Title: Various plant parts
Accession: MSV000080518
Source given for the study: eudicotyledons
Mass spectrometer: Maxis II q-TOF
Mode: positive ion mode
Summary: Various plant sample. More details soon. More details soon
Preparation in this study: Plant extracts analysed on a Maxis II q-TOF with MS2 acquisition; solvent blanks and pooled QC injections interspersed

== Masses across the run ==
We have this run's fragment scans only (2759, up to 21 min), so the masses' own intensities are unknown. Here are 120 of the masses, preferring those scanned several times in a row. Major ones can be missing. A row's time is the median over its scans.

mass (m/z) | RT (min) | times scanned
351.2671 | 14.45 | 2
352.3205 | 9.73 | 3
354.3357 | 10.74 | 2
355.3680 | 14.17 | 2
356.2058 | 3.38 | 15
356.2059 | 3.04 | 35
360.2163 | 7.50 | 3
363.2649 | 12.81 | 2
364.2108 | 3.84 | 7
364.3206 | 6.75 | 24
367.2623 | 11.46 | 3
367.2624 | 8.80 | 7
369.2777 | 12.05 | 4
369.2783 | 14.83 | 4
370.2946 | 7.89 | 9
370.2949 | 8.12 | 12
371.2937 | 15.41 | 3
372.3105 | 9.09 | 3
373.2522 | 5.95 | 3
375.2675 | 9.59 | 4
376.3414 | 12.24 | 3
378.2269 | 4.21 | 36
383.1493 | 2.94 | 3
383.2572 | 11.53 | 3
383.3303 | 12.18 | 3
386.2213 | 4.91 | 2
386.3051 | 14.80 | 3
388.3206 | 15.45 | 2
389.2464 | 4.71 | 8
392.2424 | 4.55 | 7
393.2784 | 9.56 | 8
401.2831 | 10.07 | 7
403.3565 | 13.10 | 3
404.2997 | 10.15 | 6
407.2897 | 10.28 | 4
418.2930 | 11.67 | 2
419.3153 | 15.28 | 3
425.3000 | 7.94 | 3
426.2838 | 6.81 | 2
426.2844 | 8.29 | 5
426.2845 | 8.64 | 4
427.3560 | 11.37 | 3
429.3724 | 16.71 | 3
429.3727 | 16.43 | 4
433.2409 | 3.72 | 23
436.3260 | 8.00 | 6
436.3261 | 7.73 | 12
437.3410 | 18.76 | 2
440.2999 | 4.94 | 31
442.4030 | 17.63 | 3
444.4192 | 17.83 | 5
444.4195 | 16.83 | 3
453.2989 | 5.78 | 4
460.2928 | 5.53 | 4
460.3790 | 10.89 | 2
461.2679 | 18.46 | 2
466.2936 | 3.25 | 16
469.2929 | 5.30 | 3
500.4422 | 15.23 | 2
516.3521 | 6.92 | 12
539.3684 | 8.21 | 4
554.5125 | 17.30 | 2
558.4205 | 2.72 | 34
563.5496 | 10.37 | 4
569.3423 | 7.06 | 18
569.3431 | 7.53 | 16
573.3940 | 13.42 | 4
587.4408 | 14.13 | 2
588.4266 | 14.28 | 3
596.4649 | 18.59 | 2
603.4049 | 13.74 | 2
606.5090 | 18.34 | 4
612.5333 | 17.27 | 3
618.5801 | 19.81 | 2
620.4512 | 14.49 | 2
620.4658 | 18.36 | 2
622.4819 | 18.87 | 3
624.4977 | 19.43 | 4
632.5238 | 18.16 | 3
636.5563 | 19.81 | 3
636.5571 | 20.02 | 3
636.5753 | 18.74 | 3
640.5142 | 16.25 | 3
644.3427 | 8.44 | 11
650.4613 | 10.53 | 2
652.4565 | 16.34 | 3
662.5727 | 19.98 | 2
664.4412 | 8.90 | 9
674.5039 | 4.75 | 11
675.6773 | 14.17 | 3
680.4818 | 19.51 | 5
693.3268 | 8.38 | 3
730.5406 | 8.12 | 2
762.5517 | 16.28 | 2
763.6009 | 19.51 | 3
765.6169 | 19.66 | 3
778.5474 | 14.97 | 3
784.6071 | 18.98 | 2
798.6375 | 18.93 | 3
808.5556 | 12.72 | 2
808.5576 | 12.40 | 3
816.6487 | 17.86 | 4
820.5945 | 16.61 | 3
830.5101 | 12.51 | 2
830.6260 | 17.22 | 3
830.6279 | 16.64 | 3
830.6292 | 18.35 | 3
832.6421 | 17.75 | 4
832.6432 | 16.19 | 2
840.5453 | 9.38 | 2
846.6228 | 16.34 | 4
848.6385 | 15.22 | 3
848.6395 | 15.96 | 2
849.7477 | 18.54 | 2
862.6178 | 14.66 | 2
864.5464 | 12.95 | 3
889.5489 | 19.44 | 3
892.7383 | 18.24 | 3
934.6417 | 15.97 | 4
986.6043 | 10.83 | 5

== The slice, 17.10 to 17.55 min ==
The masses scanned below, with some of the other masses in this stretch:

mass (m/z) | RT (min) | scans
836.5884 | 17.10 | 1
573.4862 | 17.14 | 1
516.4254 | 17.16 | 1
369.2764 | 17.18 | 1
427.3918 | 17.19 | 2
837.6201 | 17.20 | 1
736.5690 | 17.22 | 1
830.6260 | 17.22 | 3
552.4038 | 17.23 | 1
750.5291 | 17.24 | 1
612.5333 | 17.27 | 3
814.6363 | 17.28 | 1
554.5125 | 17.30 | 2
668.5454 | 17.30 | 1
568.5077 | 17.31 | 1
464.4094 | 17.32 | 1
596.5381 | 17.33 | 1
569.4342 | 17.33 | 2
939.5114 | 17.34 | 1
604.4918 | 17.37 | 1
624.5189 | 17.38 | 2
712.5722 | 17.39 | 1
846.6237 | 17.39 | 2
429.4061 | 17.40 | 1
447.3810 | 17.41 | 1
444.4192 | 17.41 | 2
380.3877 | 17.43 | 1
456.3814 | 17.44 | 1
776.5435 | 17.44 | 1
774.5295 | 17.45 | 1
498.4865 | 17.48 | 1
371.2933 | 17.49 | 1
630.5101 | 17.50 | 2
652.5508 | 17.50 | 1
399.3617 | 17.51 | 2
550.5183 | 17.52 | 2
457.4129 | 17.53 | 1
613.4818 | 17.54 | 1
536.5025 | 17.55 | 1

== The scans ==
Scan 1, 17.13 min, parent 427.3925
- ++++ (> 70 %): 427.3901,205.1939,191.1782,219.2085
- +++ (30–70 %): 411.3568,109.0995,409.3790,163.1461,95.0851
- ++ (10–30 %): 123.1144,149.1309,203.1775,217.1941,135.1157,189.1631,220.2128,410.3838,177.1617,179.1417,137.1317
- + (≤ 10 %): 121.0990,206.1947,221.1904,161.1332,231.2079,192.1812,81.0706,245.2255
Ion formula C30H51O+; adduct and structure open. A better scan would help confirm this.

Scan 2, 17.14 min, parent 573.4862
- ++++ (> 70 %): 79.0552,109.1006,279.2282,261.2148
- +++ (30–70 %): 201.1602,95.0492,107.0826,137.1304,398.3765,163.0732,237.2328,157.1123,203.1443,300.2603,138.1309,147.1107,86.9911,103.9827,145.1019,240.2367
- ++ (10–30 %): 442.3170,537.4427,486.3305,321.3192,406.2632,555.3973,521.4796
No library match. Formula: undetermined. Low-mass fragments fit 109.1006 C8H13+, 95.0492 C6H7O+.

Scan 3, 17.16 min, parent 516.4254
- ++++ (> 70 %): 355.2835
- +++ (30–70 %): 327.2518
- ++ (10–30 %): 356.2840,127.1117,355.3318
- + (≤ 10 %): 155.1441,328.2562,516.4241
C29H58NO6+; most likely C29H54O6 as [M+NH4]+. No structure assigned. Class: Glycerolipids.
Peak assignments: 127.1117 = C8H15O+; 327.2518 = C19H35O4+; 355.2835 = C21H39O4+; 516.4241 = C29H58NO6+ precursor

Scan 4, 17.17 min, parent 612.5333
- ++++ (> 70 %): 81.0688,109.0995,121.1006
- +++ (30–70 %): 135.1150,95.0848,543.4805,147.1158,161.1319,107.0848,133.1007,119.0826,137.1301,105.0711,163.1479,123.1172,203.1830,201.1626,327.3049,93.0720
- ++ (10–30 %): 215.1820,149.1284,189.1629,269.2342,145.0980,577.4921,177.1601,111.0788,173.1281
Ion formula probably C40H70NO3+.
Peak assignments: 81.0688 = C6H9+; 95.0848 = C7H11+; 107.0848 = C8H11+; 163.1479 = C12H19+; 189.1629 = C14H21+; 201.1626 = C15H21+; 327.3049 = C24H39+; 543.4805 = C39H61N+•

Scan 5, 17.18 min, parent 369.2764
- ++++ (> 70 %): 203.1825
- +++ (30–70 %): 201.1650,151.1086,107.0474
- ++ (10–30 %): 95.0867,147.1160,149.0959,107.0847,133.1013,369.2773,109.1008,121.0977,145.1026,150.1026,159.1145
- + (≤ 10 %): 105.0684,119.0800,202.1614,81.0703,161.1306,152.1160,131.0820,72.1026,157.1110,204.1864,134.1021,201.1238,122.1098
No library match. Formula: undetermined. Low-mass fragments fit 149.0959 C10H13O+, 109.1008 C8H13+, 107.0847 C8H11+, 81.0703 C6H9+.

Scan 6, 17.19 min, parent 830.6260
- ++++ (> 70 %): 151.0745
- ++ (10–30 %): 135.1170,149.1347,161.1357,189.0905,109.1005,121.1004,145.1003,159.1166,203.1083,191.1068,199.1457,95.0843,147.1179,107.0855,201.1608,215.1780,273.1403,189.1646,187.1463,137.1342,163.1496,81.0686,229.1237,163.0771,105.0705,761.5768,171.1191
Ion formula probably C53H84NO6+.
Peak assignments: 95.0843 = C7H11+; 107.0855 = C8H11+; 109.1005 = C8H13+; 145.1003 = C11H13+; 151.0745 = C9H11O2+; 159.1166 = C12H15+; 189.0905 = C12H13O2+; 191.1068 = C12H15O2+; 215.1780 = C16H23+

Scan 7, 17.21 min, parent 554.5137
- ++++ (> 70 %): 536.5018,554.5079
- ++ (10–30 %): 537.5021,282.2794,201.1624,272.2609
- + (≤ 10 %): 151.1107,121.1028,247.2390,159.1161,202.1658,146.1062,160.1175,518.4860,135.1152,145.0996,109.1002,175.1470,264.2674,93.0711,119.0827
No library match. Formula candidates: C34H68NO4+ 0.95. Top candidate: [M+H]+ of C34H67NO4. If C34H68NO4+: assigned product ions: 536.5018 C34H66NO3+, 282.2794 C18H36NO+, 264.2674 C18H34N+, 201.1624 C15H21+, 159.1161 C12H15+, 151.1107 C10H15O+, 109.1002 C8H13+. Neutral losses: H2O to 536.5018.

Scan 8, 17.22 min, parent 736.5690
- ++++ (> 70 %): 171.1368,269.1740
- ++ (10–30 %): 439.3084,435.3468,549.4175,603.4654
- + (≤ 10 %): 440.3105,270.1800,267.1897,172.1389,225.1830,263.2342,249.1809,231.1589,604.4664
Ion formula probably C43H78NO8+.
Peak assignments: 171.1368 = C10H19O2+; 225.1830 = C14H25O2+; 231.1589 = C12H23O4+; 269.1740 = C15H25O4+; 435.3468 = C27H47O4+

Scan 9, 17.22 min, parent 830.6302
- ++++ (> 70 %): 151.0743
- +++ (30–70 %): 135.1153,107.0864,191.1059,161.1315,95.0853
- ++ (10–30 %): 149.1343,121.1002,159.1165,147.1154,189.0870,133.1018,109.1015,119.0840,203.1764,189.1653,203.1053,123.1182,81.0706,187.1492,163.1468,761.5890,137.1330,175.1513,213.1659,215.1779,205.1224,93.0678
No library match. Formula: undetermined. Low-mass fragments fit 163.1468 C12H19+, 159.1165 C12H15+, 109.1015 C8H13+, 95.0853 C7H11+.

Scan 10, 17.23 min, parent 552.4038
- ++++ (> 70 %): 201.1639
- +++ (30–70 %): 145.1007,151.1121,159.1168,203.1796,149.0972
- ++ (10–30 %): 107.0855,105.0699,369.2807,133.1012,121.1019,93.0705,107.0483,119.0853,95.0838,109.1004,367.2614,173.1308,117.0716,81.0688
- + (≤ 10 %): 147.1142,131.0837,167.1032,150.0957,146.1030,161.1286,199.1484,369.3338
C35H54NO4+; most likely C35H50O4 as [M+NH4]+. No structure assigned.
Peak assignments: 81.0688 = C6H9+; 93.0705 = C7H9+; 105.0699 = C8H9+; 107.0483 = C7H7O+; 107.0855 = C8H11+; 109.1004 = C8H13+; 119.0853 = C9H11+; 145.1007 = C11H13+; 151.1121 = C10H15O+; 159.1168 = C12H15+; 199.1484 = C15H19+; 201.1639 = C15H21+; 203.1796 = C15H23+; 367.2614 = C25H35O2+; 369.3338 = C23H45O3+

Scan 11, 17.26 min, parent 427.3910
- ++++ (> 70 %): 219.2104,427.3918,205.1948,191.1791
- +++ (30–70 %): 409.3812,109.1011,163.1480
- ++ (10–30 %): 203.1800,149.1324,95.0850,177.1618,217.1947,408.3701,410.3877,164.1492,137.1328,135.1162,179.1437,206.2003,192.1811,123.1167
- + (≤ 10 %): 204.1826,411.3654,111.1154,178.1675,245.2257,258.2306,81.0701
C30H51O+; most likely C30H50O as [M+H]+. No structure assigned. Class: Prenol lipids.
Peak assignments: 81.0701 = C6H9+; 95.0850 = C7H11+; 109.1011 = C8H13+; 137.1328 = C10H17+; 163.1480 = C12H19+; 191.1791 = C14H23+; 205.1948 = C15H25+; 217.1947 = C16H25+; 219.2104 = C16H27+; 245.2257 = C18H29+; 409.3812 = C30H49+; 410.3877 = C30H50+•; 427.3918 = C30H51O+ precursor

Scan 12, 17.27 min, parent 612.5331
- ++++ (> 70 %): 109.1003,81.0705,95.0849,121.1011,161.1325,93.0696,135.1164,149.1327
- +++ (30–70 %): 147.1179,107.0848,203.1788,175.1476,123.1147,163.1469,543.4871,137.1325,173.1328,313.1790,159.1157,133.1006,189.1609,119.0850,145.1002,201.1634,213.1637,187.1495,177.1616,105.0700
C40H70NO3+; most likely C40H66O3 as [M+NH4]+. No structure assigned.
Peak assignments: 81.0705 = C6H9+; 93.0696 = C7H9+; 95.0849 = C7H11+; 105.0700 = C8H9+; 107.0848 = C8H11+; 109.1003 = C8H13+; 119.0850 = C9H11+; 137.1325 = C10H17+; 145.1002 = C11H13+; 159.1157 = C12H15+; 163.1469 = C12H19+; 201.1634 = C15H21+; 203.1788 = C15H23+; 213.1637 = C16H21+; 313.1790 = C20H25O3+

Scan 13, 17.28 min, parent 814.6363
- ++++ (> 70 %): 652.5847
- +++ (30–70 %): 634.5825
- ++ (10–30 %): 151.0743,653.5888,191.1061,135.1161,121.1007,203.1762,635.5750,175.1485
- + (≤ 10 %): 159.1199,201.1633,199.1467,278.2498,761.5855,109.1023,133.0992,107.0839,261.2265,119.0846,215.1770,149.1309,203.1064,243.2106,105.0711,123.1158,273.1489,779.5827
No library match. Formula: undetermined. Neutral losses: C6H10O5 to 652.5847. Low-mass fragments fit 119.0846 C9H11+.

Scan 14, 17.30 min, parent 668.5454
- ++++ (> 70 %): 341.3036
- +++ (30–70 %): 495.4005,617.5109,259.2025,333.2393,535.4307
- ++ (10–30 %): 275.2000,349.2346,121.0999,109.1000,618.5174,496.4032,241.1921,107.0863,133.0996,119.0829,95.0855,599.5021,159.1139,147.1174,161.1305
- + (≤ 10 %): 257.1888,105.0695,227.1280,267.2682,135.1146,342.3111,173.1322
Ion formula probably C39H74NO7+.

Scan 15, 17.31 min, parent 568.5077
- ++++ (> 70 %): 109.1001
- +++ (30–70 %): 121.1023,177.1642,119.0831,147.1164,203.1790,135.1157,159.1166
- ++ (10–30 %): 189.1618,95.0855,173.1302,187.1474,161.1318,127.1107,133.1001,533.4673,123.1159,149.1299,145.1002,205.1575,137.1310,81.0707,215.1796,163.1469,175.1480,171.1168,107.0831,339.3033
C38H66NO2+; most likely C38H62O2 as [M+NH4]+. No structure assigned.
Peak assignments: 95.0855 = C7H11+; 109.1001 = C8H13+; 127.1107 = C8H15O+; 137.1310 = C10H17+; 145.1002 = C11H13+; 159.1166 = C12H15+; 163.1469 = C12H19+; 171.1168 = C13H15+; 187.1474 = C14H19+; 203.1790 = C15H23+; 205.1575 = C14H21O+; 215.1796 = C16H23+; 339.3033 = C25H39+; 533.4673 = C38H61O+

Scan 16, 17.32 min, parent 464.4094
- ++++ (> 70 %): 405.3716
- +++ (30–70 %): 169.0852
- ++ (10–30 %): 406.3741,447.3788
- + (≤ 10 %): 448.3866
Ion formula probably C29H54NO3+. This spectrum alone may not be enough to confirm it.
Peak assignments: 169.0852 = C9H13O3+; 405.3716 = C27H49O2+

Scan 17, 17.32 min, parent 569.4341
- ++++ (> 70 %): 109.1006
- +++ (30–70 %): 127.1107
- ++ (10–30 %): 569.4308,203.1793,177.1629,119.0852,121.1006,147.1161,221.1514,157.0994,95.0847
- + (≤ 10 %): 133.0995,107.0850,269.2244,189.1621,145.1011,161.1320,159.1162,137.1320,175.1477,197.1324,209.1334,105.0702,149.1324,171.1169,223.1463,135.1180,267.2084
C40H57O2+; most likely C40H56O2 as [M+H]+. No structure assigned. Class: Prenol lipids.
Peak assignments: 95.0847 = C7H11+; 105.0702 = C8H9+; 107.0850 = C8H11+; 109.1006 = C8H13+; 119.0852 = C9H11+; 127.1107 = C8H15O+; 137.1320 = C10H17+; 145.1011 = C11H13+; 159.1162 = C12H15+; 171.1169 = C13H15+; 177.1629 = C13H21+; 197.1324 = C15H17+; 203.1793 = C15H23+; 223.1463 = C17H19+; 269.2244 = C20H29+; 569.4308 = C40H57O2+ precursor

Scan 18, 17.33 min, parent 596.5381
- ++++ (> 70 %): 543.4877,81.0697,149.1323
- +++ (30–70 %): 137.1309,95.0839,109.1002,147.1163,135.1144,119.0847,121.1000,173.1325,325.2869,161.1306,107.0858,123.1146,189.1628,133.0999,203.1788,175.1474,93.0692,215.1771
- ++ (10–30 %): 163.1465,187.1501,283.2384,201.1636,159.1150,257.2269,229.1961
Ion formula probably C40H70NO2+.
Peak assignments: 81.0697 = C6H9+; 93.0692 = C7H9+; 107.0858 = C8H11+; 109.1002 = C8H13+; 119.0847 = C9H11+; 189.1628 = C14H21+; 201.1636 = C15H21+; 203.1788 = C15H23+; 325.2869 = C24H37+

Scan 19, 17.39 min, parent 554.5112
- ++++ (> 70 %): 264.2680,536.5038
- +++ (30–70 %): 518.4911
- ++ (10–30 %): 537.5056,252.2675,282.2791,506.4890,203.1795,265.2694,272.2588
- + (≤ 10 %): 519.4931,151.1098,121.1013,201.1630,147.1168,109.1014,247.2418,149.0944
C34H68NO4+; most likely C34H67NO4 as [M+H]+. No structure assigned.
Peak assignments: 109.1014 = C8H13+; 201.1630 = C15H21+; 203.1795 = C15H23+; 247.2418 = C18H31+; 252.2675 = C17H34N+; 264.2680 = C18H34N+; 282.2791 = C18H36NO+; 506.4890 = C33H64NO2+; 518.4911 = C34H64NO2+; 536.5038 = C34H66NO3+

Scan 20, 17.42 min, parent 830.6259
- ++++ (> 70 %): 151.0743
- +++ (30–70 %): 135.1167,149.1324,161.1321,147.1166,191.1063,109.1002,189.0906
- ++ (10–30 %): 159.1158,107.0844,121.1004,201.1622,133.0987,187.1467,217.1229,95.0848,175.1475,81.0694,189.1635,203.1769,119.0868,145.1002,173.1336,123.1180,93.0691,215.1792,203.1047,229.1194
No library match. Formula: undetermined. Low-mass fragments fit 159.1158 C12H15+, 145.1002 C11H13+, 109.1002 C8H13+, 107.0844 C8H11+, 95.0848 C7H11+, 93.0691 C7H9+, 81.0694 C6H9+.

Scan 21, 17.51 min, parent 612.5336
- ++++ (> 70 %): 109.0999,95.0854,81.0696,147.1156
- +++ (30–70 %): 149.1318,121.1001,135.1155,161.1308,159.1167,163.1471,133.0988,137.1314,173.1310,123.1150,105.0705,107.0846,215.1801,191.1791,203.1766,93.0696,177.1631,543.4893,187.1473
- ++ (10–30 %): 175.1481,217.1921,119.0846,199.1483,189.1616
Ion formula probably C40H70NO3+.
Peak assignments: 81.0696 = C6H9+; 93.0696 = C7H9+; 95.0854 = C7H11+; 107.0846 = C8H11+; 109.0999 = C8H13+; 119.0846 = C9H11+; 137.1314 = C10H17+; 159.1167 = C12H15+; 163.1471 = C12H19+; 177.1631 = C13H21+; 187.1473 = C14H19+; 191.1791 = C14H23+; 199.1483 = C15H19+

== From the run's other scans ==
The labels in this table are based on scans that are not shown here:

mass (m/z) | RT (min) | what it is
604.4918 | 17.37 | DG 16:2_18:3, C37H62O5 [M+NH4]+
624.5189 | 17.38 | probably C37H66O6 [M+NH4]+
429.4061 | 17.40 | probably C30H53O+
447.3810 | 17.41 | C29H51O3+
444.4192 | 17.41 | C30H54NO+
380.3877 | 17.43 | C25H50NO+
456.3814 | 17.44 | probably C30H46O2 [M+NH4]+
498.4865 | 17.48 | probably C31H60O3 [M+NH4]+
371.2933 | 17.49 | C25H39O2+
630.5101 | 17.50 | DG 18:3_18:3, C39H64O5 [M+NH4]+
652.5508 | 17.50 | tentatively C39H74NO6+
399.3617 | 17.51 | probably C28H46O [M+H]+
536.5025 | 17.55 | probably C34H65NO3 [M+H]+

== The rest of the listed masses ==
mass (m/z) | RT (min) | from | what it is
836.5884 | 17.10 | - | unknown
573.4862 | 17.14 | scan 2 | unknown
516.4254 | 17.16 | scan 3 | probably C29H54O6 [M+NH4]+
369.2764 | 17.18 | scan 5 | unknown
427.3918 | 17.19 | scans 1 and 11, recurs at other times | probably C30H50O [M+H]+ (perhaps background, or a peak's tail)
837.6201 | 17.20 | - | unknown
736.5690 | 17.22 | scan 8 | tentatively C43H78NO8+
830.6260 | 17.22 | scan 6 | tentatively C53H84NO6+
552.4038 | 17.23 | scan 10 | probably C35H50O4 [M+NH4]+
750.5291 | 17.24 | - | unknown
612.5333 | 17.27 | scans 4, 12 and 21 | probably C40H66O3 [M+NH4]+
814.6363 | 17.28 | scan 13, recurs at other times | unknown (perhaps background, or a peak's tail)
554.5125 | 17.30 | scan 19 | probably C34H67NO4 [M+H]+
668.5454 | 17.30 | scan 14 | tentatively C39H74NO7+
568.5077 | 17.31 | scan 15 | probably C38H62O2 [M+NH4]+
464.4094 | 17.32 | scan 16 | tentatively C29H54NO3+
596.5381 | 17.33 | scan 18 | tentatively C40H70NO2+
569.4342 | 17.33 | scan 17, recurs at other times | probably C40H56O2 [M+H]+ (perhaps background, or a peak's tail)
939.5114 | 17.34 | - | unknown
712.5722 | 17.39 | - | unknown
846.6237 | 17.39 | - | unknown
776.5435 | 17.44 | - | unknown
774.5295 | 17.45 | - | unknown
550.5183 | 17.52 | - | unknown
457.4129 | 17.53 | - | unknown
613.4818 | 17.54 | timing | probably [M+H]+ of the molecule that gives 630.5101 (DG 18:3_18:3)

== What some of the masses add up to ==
- At 17.50 min, 2 masses probably come from one molecule, DG 18:3_18:3 (C39H64O5): 630.5101 [M+NH4]+ and 613.4818 [M+H]+.